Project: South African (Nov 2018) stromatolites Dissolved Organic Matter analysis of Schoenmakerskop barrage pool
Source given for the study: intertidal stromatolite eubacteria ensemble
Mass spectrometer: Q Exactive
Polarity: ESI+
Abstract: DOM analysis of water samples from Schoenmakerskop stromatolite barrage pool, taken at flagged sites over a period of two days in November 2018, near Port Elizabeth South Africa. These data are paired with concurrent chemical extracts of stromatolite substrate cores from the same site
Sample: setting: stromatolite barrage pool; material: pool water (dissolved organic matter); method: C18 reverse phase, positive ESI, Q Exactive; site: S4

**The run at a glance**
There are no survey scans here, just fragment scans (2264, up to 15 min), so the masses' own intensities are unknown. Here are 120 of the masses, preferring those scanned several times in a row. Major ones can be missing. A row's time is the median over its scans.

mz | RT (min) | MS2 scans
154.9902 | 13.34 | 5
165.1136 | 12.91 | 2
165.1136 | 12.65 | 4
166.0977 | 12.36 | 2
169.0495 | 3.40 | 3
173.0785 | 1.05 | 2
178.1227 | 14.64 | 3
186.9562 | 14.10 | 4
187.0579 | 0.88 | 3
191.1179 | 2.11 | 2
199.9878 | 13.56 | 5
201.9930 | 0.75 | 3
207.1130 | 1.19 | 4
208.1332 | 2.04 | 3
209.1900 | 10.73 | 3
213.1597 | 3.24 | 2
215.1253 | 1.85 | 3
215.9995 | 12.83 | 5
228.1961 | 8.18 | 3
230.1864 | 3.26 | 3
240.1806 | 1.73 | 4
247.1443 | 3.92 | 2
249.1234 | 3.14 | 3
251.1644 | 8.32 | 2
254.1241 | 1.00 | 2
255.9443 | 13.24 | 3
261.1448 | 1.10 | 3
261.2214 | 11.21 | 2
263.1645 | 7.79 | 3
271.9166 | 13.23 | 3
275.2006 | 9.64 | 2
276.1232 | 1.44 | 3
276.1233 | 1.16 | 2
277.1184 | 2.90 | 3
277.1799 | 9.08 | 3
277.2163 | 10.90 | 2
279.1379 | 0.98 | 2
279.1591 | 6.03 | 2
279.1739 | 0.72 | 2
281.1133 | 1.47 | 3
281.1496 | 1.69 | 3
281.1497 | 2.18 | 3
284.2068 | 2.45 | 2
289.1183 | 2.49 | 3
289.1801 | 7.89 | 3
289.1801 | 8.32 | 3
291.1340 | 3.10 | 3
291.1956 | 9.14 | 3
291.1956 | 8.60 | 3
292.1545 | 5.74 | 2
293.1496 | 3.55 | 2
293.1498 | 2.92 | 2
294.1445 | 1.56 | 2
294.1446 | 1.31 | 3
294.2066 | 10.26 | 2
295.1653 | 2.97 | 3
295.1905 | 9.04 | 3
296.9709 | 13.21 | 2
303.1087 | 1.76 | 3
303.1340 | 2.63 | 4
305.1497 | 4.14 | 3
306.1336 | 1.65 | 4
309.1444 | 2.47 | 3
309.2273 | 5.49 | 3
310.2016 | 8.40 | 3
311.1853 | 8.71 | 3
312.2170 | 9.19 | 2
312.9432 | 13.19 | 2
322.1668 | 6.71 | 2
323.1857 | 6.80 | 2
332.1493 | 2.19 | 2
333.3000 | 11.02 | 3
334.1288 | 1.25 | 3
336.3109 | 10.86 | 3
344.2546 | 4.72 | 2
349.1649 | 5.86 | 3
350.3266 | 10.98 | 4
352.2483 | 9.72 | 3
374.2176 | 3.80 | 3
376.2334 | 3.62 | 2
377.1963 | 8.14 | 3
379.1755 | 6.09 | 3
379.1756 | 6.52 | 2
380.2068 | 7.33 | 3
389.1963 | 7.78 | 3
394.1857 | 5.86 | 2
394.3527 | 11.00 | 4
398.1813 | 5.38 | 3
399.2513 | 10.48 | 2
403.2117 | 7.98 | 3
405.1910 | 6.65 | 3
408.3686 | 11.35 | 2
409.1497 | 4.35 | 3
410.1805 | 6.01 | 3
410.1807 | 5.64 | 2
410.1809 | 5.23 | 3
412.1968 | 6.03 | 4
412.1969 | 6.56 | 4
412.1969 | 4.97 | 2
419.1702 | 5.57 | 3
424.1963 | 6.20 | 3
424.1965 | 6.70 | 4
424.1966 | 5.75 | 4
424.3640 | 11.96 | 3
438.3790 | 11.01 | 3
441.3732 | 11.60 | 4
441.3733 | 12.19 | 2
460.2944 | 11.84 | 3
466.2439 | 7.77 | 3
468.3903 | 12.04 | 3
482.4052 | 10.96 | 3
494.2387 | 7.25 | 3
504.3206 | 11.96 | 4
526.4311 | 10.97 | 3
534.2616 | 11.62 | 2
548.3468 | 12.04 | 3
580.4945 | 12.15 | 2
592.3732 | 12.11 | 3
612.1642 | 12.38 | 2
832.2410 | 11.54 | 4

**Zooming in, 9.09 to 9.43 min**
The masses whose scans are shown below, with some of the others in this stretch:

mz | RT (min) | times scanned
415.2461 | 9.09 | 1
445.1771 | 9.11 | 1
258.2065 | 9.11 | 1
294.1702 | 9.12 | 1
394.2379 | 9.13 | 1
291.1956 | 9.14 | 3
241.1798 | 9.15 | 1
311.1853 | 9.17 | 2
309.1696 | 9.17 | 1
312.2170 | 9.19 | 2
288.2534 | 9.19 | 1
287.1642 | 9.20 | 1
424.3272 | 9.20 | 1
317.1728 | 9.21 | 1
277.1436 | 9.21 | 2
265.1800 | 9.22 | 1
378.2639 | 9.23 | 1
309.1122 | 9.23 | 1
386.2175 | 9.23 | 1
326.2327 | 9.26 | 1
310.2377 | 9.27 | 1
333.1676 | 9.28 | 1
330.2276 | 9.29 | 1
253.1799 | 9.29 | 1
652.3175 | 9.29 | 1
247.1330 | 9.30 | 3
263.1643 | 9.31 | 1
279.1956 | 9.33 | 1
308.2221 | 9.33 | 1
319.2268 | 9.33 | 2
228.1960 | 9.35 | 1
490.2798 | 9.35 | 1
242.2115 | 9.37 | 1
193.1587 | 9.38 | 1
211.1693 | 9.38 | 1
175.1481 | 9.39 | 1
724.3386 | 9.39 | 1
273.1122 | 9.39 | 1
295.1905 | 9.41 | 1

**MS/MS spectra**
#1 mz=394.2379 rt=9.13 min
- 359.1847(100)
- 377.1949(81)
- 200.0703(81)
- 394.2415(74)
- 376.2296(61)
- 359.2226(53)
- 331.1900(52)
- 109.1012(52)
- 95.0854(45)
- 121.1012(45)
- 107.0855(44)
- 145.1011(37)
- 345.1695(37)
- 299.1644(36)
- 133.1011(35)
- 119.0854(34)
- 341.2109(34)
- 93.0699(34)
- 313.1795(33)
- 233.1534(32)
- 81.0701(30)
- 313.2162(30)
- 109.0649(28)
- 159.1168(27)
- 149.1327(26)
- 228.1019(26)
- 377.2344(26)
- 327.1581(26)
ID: By mass alone: 159.1168 C12H15+, 149.1327 C11H17+, 145.1011 C11H13+, 133.1011 C10H13+, 119.0854 C9H11+, 109.1012 C8H13+, 109.0649 C7H9O+, 107.0855 C8H11+, 95.0854 C7H11+, 93.0699 C7H9+, 81.0701 C6H9+. No formula scored well. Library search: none.

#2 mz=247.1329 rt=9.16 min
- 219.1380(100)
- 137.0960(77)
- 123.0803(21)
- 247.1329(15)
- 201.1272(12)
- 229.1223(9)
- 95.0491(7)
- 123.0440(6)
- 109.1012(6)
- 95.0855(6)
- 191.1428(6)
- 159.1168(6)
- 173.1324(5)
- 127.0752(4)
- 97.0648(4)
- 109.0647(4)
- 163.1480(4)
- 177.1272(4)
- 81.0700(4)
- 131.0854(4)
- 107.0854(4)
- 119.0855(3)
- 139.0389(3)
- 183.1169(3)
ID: Ion formula C15H19O3+; adduct and structure open.
Assigned peaks:
  247.1329: C15H19O3+ (precursor)
  229.1223: C15H17O2+ (H2O lost)
  219.1380: C14H19O2+ (CO lost)
  201.1272: C14H17O+ (CH2O2 lost)
  191.1428: C13H19O+ (C2O2 lost)
  173.1324: C13H17+ (C2H2O3 lost)
  159.1168: C12H15+ (C3H4O3 lost)
  137.0960: C9H13O+
  127.0752: C7H11O2+
  123.0803: C8H11O+
  123.0440: C7H7O2+
  109.1012: C8H13+
  95.0855: C7H11+
  95.0491: C6H7O+

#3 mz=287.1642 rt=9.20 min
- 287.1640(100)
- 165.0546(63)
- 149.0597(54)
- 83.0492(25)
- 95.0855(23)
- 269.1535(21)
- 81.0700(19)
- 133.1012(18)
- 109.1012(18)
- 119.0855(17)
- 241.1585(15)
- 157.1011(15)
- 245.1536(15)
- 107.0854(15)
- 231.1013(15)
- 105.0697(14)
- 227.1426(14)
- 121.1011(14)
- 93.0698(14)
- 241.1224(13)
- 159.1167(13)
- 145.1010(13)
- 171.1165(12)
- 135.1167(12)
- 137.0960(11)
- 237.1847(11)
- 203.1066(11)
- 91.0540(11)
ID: Ion formula C18H23O3+; adduct and structure open.
Assigned peaks:
  287.1640: C18H23O3+ (precursor)
  269.1535: C18H21O2+ (H2O lost)
  245.1536: C16H21O2+ (C2H2O lost)
  241.1585: C17H21O+ (CH2O2 lost)
  241.1224: C16H17O2+ (C2H6O lost)
  231.1013: C14H15O3+ (C4H8 lost)
  227.1426: C16H19O+ (C2H4O2 lost)
  203.1066: C13H15O2+ (C5H8O lost)
  171.1165: C13H15+
  165.0546: C9H9O3+
  159.1167: C12H15+
  157.1011: C12H13+
  149.0597: C9H9O2+
  145.1010: C11H13+
  137.0960: C9H13O+
  135.1167: C10H15+
  133.1012: C10H13+
  119.0855: C9H11+
  109.1012: C8H13+
  107.0854: C8H11+
  105.0697: C8H9+
  95.0855: C7H11+
  93.0698: C7H9+
  91.0540: C7H7+
  83.0492: C5H7O+
  81.0700: C6H9+

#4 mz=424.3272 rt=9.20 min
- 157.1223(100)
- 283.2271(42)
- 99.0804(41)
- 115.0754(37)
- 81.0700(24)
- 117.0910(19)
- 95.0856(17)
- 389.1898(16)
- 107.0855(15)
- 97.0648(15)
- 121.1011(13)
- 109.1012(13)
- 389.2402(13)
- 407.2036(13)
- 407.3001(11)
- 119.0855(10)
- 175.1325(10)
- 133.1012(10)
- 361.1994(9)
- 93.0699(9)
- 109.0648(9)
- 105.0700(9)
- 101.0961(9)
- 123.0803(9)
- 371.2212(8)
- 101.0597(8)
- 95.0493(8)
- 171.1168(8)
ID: C21H46NO7+; most likely C21H42O7 as [M+NH4]+. No structure assigned. Class: Organooxygen compounds.
Candidates for C21H42O7 [M+NH4]+, with the chance of each:
  C=CCOCC(C)OCC(C)OCC(C)OCC(C)OCC(C)OCC(C)O, p=0.41
  none of these, p=0.59
Assigned peaks:
  407.3001: C21H43O7+ (NH3 lost)
  175.1325: C9H19O3+
  171.1168: C13H15+
  157.1223: C9H17O2+
  133.1012: C10H13+
  123.0803: C8H11O+
  119.0855: C9H11+
  117.0910: C6H13O2+
  115.0754: C6H11O2+
  109.1012: C8H13+
  109.0648: C7H9O+
  107.0855: C8H11+
  105.0700: C8H9+
  101.0961: C6H13O+
  101.0597: C5H9O2+
  99.0804: C6H11O+
  97.0648: C6H9O+
  95.0856: C7H11+
  95.0493: C6H7O+
  93.0699: C7H9+
  81.0700: C6H9+

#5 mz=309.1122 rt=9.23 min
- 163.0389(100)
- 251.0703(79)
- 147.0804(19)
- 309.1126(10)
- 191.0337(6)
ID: C19H17O4+; most likely C19H16O4 as [M+H]+. No structure assigned. Class: Coumarins and derivatives.
Assigned peaks:
  309.1126: C19H17O4+ (precursor)
  251.0703: C16H11O3+ (C3H6O lost)
  191.0337: C10H7O4+
  163.0389: C9H7O3+
  147.0804: C10H11O+

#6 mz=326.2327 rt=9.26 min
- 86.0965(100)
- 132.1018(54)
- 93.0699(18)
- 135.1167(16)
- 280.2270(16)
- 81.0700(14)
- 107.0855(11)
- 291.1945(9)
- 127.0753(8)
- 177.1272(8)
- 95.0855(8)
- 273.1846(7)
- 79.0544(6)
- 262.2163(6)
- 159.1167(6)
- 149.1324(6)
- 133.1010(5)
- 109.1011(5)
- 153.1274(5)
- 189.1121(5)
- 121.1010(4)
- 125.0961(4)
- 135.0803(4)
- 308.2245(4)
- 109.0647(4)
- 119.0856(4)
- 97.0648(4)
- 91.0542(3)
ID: Ion formula C18H32NO4+; adduct and structure open. Class: Carboxylic acids and derivatives.
Assigned peaks:
  291.1945: C18H27O3+ (H2O + NH3 lost)
  280.2270: C17H30NO2+ (CH2O2 lost)
  273.1846: C18H25O2+ (2 H2O + NH3 lost)
  262.2163: C17H28NO+ (CH2O2 + H2O lost)
  189.1121: C9H17O4+
  177.1272: C12H17O+
  159.1167: C12H15+
  153.1274: C10H17O+
  149.1324: C11H17+
  135.1167: C10H15+
  133.1010: C10H13+
  132.1018: C6H14NO2+
  127.0753: C7H11O2+
  125.0961: C8H13O+
  109.1011: C8H13+
  107.0855: C8H11+
  95.0855: C7H11+
  93.0699: C7H9+
  86.0965: C5H12N+
  81.0700: C6H9+
  79.0544: C6H7+

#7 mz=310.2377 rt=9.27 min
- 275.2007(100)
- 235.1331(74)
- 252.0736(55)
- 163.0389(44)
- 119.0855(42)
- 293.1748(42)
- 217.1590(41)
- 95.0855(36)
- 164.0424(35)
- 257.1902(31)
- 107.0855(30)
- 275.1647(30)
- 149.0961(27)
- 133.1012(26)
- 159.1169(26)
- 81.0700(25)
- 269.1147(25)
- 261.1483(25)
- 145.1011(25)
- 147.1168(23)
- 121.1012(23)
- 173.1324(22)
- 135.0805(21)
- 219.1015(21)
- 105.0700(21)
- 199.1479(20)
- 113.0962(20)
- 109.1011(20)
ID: C18H32NO3+; most likely C18H28O3 as [M+NH4]+. No structure assigned.
Assigned peaks:
  275.2007: C18H27O2+ (H2O + NH3 lost)
  257.1902: C18H25O+ (2 H2O + NH3 lost)
  217.1590: C15H21O+
  199.1479: C15H19+
  159.1169: C12H15+
  149.0961: C10H13O+
  147.1168: C11H15+
  145.1011: C11H13+
  135.0805: C9H11O+
  133.1012: C10H13+
  119.0855: C9H11+
  113.0962: C7H13O+
  109.1011: C8H13+
  107.0855: C8H11+
  105.0700: C8H9+
  95.0855: C7H11+
  81.0700: C6H9+

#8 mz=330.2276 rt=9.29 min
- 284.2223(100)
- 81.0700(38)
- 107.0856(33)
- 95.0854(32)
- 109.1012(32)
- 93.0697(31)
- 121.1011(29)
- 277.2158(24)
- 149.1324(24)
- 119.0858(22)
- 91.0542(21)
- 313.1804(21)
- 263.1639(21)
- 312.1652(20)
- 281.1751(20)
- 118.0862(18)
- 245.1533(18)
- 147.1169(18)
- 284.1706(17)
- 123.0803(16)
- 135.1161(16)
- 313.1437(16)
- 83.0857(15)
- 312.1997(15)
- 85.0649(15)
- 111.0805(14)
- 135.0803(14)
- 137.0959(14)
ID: Ion formula C17H32NO5+; adduct and structure open.
Assigned peaks:
  284.2223: C16H30NO3+ (CH2O2 lost)
  281.1751: C16H25O4+
  263.1639: C16H23O3+
  245.1533: C16H21O2+
  149.1324: C11H17+
  147.1169: C11H15+
  137.0959: C9H13O+
  135.1161: C10H15+
  135.0803: C9H11O+
  123.0803: C8H11O+
  119.0858: C9H11+
  111.0805: C7H11O+
  109.1012: C8H13+
  107.0856: C8H11+
  95.0854: C7H11+
  93.0697: C7H9+
  91.0542: C7H7+
  85.0649: C5H9O+
  83.0857: C6H11+
  81.0700: C6H9+

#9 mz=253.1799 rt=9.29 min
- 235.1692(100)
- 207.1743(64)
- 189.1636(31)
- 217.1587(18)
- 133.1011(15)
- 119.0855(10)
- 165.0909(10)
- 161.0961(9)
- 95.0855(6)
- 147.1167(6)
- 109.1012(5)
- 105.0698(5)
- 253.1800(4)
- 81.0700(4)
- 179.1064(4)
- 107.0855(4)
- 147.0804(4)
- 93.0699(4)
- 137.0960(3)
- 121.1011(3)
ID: C15H25O3+; most likely C15H24O3 as [M+H]+. No structure assigned.
Assigned peaks:
  253.1800: C15H25O3+ (precursor)
  235.1692: C15H23O2+ (H2O lost)
  217.1587: C15H21O+ (2 H2O lost)
  207.1743: C14H23O+ (CH2O2 lost)
  189.1636: C14H21+ (CH2O2 + H2O lost)
  165.0909: C10H13O2+ (C5H12O lost)
  147.1167: C11H15+
  133.1011: C10H13+
  119.0855: C9H11+
  109.1012: C8H13+
  105.0698: C8H9+
  95.0855: C7H11+

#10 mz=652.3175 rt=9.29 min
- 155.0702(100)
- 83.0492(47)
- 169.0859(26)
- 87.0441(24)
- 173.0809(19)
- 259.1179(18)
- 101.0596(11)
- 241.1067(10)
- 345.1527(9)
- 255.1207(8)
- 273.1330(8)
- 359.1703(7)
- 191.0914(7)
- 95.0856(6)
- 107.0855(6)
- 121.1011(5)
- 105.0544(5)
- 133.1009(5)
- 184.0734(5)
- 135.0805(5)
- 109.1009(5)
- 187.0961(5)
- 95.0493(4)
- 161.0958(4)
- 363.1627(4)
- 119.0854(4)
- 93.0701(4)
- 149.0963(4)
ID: C29H50NO15+; most likely C29H46O15 as [M+NH4]+. No structure assigned. Class: Carboxylic acids and derivatives.
Assigned peaks:
  359.1703: C17H27O8+
  273.1330: C13H21O6+
  259.1179: C12H19O6+
  241.1067: C12H17O5+
  191.0914: C8H15O5+
  187.0961: C9H15O4+
  173.0809: C8H13O4+
  169.0859: C9H13O3+
  161.0958: C11H13O+
  155.0702: C8H11O3+
  149.0963: C10H13O+
  135.0805: C9H11O+
  133.1009: C10H13+
  119.0854: C9H11+
  109.1009: C8H13+
  107.0855: C8H11+
  105.0544: C4H9O3+
  101.0596: C5H9O2+
  95.0856: C7H11+
  95.0493: C6H7O+
  93.0701: C7H9+
  87.0441: C4H7O2+
  83.0492: C5H7O+

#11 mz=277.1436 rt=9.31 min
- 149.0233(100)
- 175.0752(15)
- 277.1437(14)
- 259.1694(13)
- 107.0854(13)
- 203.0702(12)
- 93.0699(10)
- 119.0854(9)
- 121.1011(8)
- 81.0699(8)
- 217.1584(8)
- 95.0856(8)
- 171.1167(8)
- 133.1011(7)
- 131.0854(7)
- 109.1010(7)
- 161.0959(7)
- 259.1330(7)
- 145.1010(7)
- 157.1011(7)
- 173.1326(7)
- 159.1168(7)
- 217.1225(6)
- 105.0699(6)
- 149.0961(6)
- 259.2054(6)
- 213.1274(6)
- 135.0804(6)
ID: Ion formula C16H21O4+; adduct and structure open.
Assigned peaks:
  277.1437: C16H21O4+ (precursor)
  259.1330: C16H19O3+ (H2O lost)
  217.1225: C14H17O2+ (C2H4O2 lost)
  213.1274: C15H17O+ (CH2O2 + H2O lost)
  203.0702: C12H11O3+ (C4H10O lost)
  175.0752: C11H11O2+
  173.1326: C13H17+
  171.1167: C13H15+
  161.0959: C11H13O+
  159.1168: C12H15+
  157.1011: C12H13+
  149.0961: C10H13O+
  149.0233: C8H5O3+
  145.1010: C11H13+
  135.0804: C9H11O+
  133.1011: C10H13+
  131.0854: C10H11+
  119.0854: C9H11+
  109.1010: C8H13+
  107.0854: C8H11+
  105.0699: C8H9+
  95.0856: C7H11+
  93.0699: C7H9+
  81.0699: C6H9+

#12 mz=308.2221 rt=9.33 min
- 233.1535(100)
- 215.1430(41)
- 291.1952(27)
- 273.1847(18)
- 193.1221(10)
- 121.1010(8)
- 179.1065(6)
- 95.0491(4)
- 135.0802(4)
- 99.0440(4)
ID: Ion formula C18H30NO3+; adduct and structure open.
Assigned peaks:
  291.1952: C18H27O3+ (NH3 lost)
  273.1847: C18H25O2+ (H2O + NH3 lost)
  233.1535: C15H21O2+ (C3H9NO lost)
  215.1430: C15H19O+
  193.1221: C12H17O2+
  179.1065: C11H15O2+
  135.0802: C9H11O+
  99.0440: C5H7O2+
  95.0491: C6H7O+

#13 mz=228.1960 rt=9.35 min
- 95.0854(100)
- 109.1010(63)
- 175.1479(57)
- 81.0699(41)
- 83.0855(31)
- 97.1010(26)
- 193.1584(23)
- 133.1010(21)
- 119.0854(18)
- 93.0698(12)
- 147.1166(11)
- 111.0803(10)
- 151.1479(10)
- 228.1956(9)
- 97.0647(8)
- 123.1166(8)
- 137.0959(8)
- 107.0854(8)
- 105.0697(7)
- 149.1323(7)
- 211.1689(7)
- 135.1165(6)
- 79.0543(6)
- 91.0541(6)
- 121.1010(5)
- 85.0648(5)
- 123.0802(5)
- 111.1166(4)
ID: Ion formula C13H26NO2+; adduct and structure open. Class: Fatty Acyls.
Assigned peaks:
  228.1956: C13H26NO2+ (precursor)
  211.1689: C13H23O2+ (NH3 lost)
  193.1584: C13H21O+ (H2O + NH3 lost)
  175.1479: C13H19+ (2 H2O + NH3 lost)
  151.1479: C11H19+ (C2H7NO2 lost)
  149.1323: C11H17+
  147.1166: C11H15+
  135.1165: C10H15+
  133.1010: C10H13+
  123.1166: C9H15+
  123.0802: C8H11O+
  119.0854: C9H11+
  111.1166: C8H15+
  111.0803: C7H11O+
  109.1010: C8H13+
  107.0854: C8H11+
  105.0697: C8H9+
  97.1010: C7H13+
  97.0647: C6H9O+
  95.0854: C7H11+
  93.0698: C7H9+
  91.0541: C7H7+
  85.0648: C5H9O+
  83.0855: C6H11+
  81.0699: C6H9+
  79.0543: C6H7+

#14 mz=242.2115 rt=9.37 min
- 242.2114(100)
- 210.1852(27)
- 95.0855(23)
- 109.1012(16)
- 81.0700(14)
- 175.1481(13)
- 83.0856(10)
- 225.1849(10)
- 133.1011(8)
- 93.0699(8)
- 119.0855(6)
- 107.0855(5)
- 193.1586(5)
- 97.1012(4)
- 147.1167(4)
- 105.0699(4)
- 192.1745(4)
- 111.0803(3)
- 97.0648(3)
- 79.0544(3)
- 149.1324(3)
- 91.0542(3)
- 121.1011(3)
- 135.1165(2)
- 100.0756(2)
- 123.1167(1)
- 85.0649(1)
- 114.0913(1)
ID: Ion formula C14H28NO2+; adduct and structure open.
Assigned peaks:
  242.2114: C14H28NO2+ (precursor)
  225.1849: C14H25O2+ (NH3 lost)
  210.1852: C13H24NO+ (CH4O lost)
  193.1586: C13H21O+
  192.1745: C13H22N+
  175.1481: C13H19+
  149.1324: C11H17+
  147.1167: C11H15+
  133.1011: C10H13+
  123.1167: C9H15+
  119.0855: C9H11+
  114.0913: C6H12NO+
  111.0803: C7H11O+
  109.1012: C8H13+
  107.0855: C8H11+
  105.0699: C8H9+
  100.0756: C5H10NO+
  97.1012: C7H13+
  97.0648: C6H9O+
  95.0855: C7H11+
  93.0699: C7H9+
  91.0542: C7H7+
  85.0649: C5H9O+
  83.0856: C6H11+
  81.0700: C6H9+
  79.0544: C6H7+

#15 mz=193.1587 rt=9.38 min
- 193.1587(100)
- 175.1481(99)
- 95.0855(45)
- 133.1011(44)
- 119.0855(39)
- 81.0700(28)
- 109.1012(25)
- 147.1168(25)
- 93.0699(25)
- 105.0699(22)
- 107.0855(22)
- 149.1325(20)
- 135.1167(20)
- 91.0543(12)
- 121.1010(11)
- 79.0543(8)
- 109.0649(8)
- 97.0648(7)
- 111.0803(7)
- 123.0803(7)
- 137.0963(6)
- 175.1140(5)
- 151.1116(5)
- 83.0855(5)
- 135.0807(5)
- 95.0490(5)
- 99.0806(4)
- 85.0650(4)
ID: Ion formula C13H21O+; adduct and structure open. May be an in-source fragment.
Assigned peaks:
  193.1587: C13H21O+ (precursor)
  175.1481: C13H19+ (H2O lost)
  151.1116: C10H15O+ (C3H6 lost)
  149.1325: C11H17+ (C2H4O lost)
  147.1168: C11H15+ (C2H6O lost)
  137.0963: C9H13O+ (C4H8 lost)
  135.1167: C10H15+ (C3H6O lost)
  135.0807: C9H11O+ (C4H10 lost)
  133.1011: C10H13+ (C3H8O lost)
  123.0803: C8H11O+ (C5H10 lost)
  119.0855: C9H11+ (C4H10O lost)
  111.0803: C7H11O+ (C6H10 lost)
  109.1012: C8H13+ (C5H8O lost)
  109.0649: C7H9O+ (C6H12 lost)
  107.0855: C8H11+ (C5H10O lost)
  105.0699: C8H9+ (C5H12O lost)
  99.0806: C6H11O+ (C7H10 lost)
  97.0648: C6H9O+ (C7H12 lost)
  95.0855: C7H11+ (C6H10O lost)
  95.0490: C6H7O+ (C7H14 lost)
  93.0699: C7H9+
  91.0543: C7H7+
  83.0855: C6H11+
  81.0700: C6H9+
  79.0543: C6H7+

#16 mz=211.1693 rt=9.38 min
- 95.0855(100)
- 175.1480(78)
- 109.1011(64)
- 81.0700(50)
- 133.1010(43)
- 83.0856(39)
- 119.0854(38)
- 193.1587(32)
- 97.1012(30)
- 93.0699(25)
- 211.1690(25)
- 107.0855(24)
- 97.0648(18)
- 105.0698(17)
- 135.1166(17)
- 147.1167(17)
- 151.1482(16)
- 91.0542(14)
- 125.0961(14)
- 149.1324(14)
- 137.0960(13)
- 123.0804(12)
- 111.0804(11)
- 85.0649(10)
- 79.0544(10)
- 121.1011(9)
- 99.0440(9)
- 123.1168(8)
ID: Likely the lipid FA 13:1;O (C13H24O3, [M+H-H2O]+).
Assigned peaks:
  211.1690: C13H23O2+ (precursor)
  193.1587: C13H21O+ (H2O lost)
  175.1480: C13H19+ (2 H2O lost)
  151.1482: C11H19+ (C2H4O2 lost)
  149.1324: C11H17+ (C2H6O2 lost)
  147.1167: C11H15+
  137.0960: C9H13O+ (C4H10O lost)
  135.1166: C10H15+ (C3H8O2 lost)
  133.1010: C10H13+
  125.0961: C8H13O+ (C5H10O lost)
  123.1168: C9H15+ (C4H8O2 lost)
  123.0804: C8H11O+ (C5H12O lost)
  111.0804: C7H11O+
  109.1011: C8H13+
  107.0855: C8H11+
  105.0698: C8H9+
  99.0440: C5H7O2+
  97.1012: C7H13+
  97.0648: C6H9O+
  95.0855: C7H11+
  93.0699: C7H9+
  91.0542: C7H7+
  85.0649: C5H9O+
  83.0856: C6H11+
  81.0700: C6H9+
  79.0544: C6H7+

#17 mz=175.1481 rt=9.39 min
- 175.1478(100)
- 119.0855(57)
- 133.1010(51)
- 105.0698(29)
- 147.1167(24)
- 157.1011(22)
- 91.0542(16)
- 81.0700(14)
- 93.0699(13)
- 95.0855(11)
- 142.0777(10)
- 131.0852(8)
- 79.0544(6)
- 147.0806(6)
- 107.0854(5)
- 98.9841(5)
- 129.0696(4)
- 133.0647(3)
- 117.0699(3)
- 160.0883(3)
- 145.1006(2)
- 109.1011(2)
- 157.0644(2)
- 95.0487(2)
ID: Ion formula C13H19+; adduct and structure open. May be an in-source fragment.
Assigned peaks:
  175.1478: C13H19+ (precursor)
  147.1167: C11H15+ (C2H4 lost)
  145.1006: C11H13+ (C2H6 lost)
  133.1010: C10H13+ (C3H6 lost)
  131.0852: C10H11+ (C3H8 lost)
  119.0855: C9H11+ (C4H8 lost)
  117.0699: C9H9+ (C4H10 lost)
  107.0854: C8H11+ (C5H8 lost)
  105.0698: C8H9+ (C5H10 lost)
  95.0855: C7H11+ (C6H8 lost)
  93.0699: C7H9+ (C6H10 lost)
  91.0542: C7H7+ (C6H12 lost)
  81.0700: C6H9+ (C7H10 lost)
  79.0544: C6H7+ (C7H12 lost)

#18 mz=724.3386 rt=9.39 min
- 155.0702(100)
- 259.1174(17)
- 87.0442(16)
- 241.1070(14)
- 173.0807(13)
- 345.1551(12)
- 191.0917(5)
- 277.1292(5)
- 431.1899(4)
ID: C32H54NO17+; most likely C32H50O17 as [M+NH4]+. No structure assigned. Class: Carboxylic acids and derivatives.
Candidates for C32H50O17 [M+NH4]+, with the chance of each:
  CC(O)CC(=O)OC(C)CC(=O)OC(C)CC(=O)OC(C)CC(=O)OC(C)CC(=O)OC(C)CC(=O)OC(C)CC(=O)OC(C)CC(=O)O (in silico), p=0.24
  none of these, p=0.76
Assigned peaks:
  345.1551: C16H25O8+
  259.1174: C12H19O6+
  241.1070: C12H17O5+
  191.0917: C8H15O5+
  173.0807: C8H13O4+
  155.0702: C8H11O3+
  87.0442: C4H7O2+

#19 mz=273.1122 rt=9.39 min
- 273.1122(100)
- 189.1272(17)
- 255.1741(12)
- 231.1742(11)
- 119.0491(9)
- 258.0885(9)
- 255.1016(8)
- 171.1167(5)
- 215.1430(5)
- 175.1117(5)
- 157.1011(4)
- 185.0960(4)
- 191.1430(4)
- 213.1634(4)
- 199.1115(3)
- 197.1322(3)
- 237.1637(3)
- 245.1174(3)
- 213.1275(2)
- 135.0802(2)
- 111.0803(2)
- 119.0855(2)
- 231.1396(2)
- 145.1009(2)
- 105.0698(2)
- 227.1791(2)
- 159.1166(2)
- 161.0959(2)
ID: Ion formula C16H17O4+; adduct and structure open.
Assigned peaks:
  273.1122: C16H17O4+ (precursor)
  258.0885: C15H14O4+•
  255.1016: C16H15O3+ (H2O lost)
  245.1174: C15H17O3+ (CO lost)
  199.1115: C14H15O+ (C2H2O3 lost)
  189.1272: C13H17O+ (C3O3 lost)
  185.0960: C13H13O+ (C3H4O3 lost)
  175.1117: C12H15O+ (C4H2O3 lost)
  171.1167: C13H15+
  161.0959: C11H13O+
  159.1166: C12H15+
  157.1011: C12H13+
  145.1009: C11H13+
  135.0802: C9H11O+
  119.0855: C9H11+
  119.0491: C8H7O+
  111.0803: C7H11O+
  105.0698: C8H9+

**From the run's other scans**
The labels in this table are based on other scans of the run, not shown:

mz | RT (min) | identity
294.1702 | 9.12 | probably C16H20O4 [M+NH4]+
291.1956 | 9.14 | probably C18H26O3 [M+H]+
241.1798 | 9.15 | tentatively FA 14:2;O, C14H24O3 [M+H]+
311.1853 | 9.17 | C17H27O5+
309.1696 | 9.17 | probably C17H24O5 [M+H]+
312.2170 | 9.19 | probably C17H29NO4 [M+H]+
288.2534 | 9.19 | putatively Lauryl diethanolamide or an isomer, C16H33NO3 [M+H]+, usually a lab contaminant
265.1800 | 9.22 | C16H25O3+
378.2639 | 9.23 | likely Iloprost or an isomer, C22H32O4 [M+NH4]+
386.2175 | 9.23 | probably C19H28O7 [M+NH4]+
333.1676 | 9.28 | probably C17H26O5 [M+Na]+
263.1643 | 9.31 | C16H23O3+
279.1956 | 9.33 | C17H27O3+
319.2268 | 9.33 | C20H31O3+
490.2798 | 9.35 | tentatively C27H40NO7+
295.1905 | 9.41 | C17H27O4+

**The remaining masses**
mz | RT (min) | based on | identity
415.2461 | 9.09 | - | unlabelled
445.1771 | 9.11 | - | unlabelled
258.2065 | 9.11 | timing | probably [M+NH4]+ of the molecule that gives 241.1798 (tentatively FA 14:2;O)
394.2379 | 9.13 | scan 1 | unlabelled
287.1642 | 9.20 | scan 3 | C18H23O3+
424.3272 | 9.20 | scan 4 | probably C21H42O7 [M+NH4]+
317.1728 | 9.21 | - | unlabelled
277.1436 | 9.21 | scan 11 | C16H21O4+
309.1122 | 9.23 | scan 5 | probably C19H16O4 [M+H]+
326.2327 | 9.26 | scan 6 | C18H32NO4+
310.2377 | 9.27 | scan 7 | probably C18H28O3 [M+NH4]+
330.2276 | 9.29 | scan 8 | C17H32NO5+
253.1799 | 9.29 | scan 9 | probably C15H24O3 [M+H]+
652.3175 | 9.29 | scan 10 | probably C29H46O15 [M+NH4]+
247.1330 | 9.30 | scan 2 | C15H19O3+
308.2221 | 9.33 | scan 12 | C18H30NO3+
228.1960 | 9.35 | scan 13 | C13H26NO2+
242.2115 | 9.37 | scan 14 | C14H28NO2+
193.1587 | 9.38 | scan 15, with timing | probably [M+H-2H2O]+ of the molecule that gives 211.1693 (likely FA 13:1;O)
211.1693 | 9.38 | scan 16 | likely FA 13:1;O, C13H24O3 [M+H-H2O]+
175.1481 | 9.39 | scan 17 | C13H19+
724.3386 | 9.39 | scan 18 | probably C32H50O17 [M+NH4]+
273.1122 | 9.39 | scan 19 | C16H17O4+

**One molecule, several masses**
- At 9.15 min, 2 masses probably come from one molecule, tentatively FA 14:2;O (C14H24O3): 241.1798 [M+H]+ and 258.2065 [M+NH4]+.
- At 9.38 min, 2 masses probably come from one molecule, likely FA 13:1;O (C13H24O3): 211.1693 [M+H-H2O]+ and 193.1587 [M+H-2H2O]+.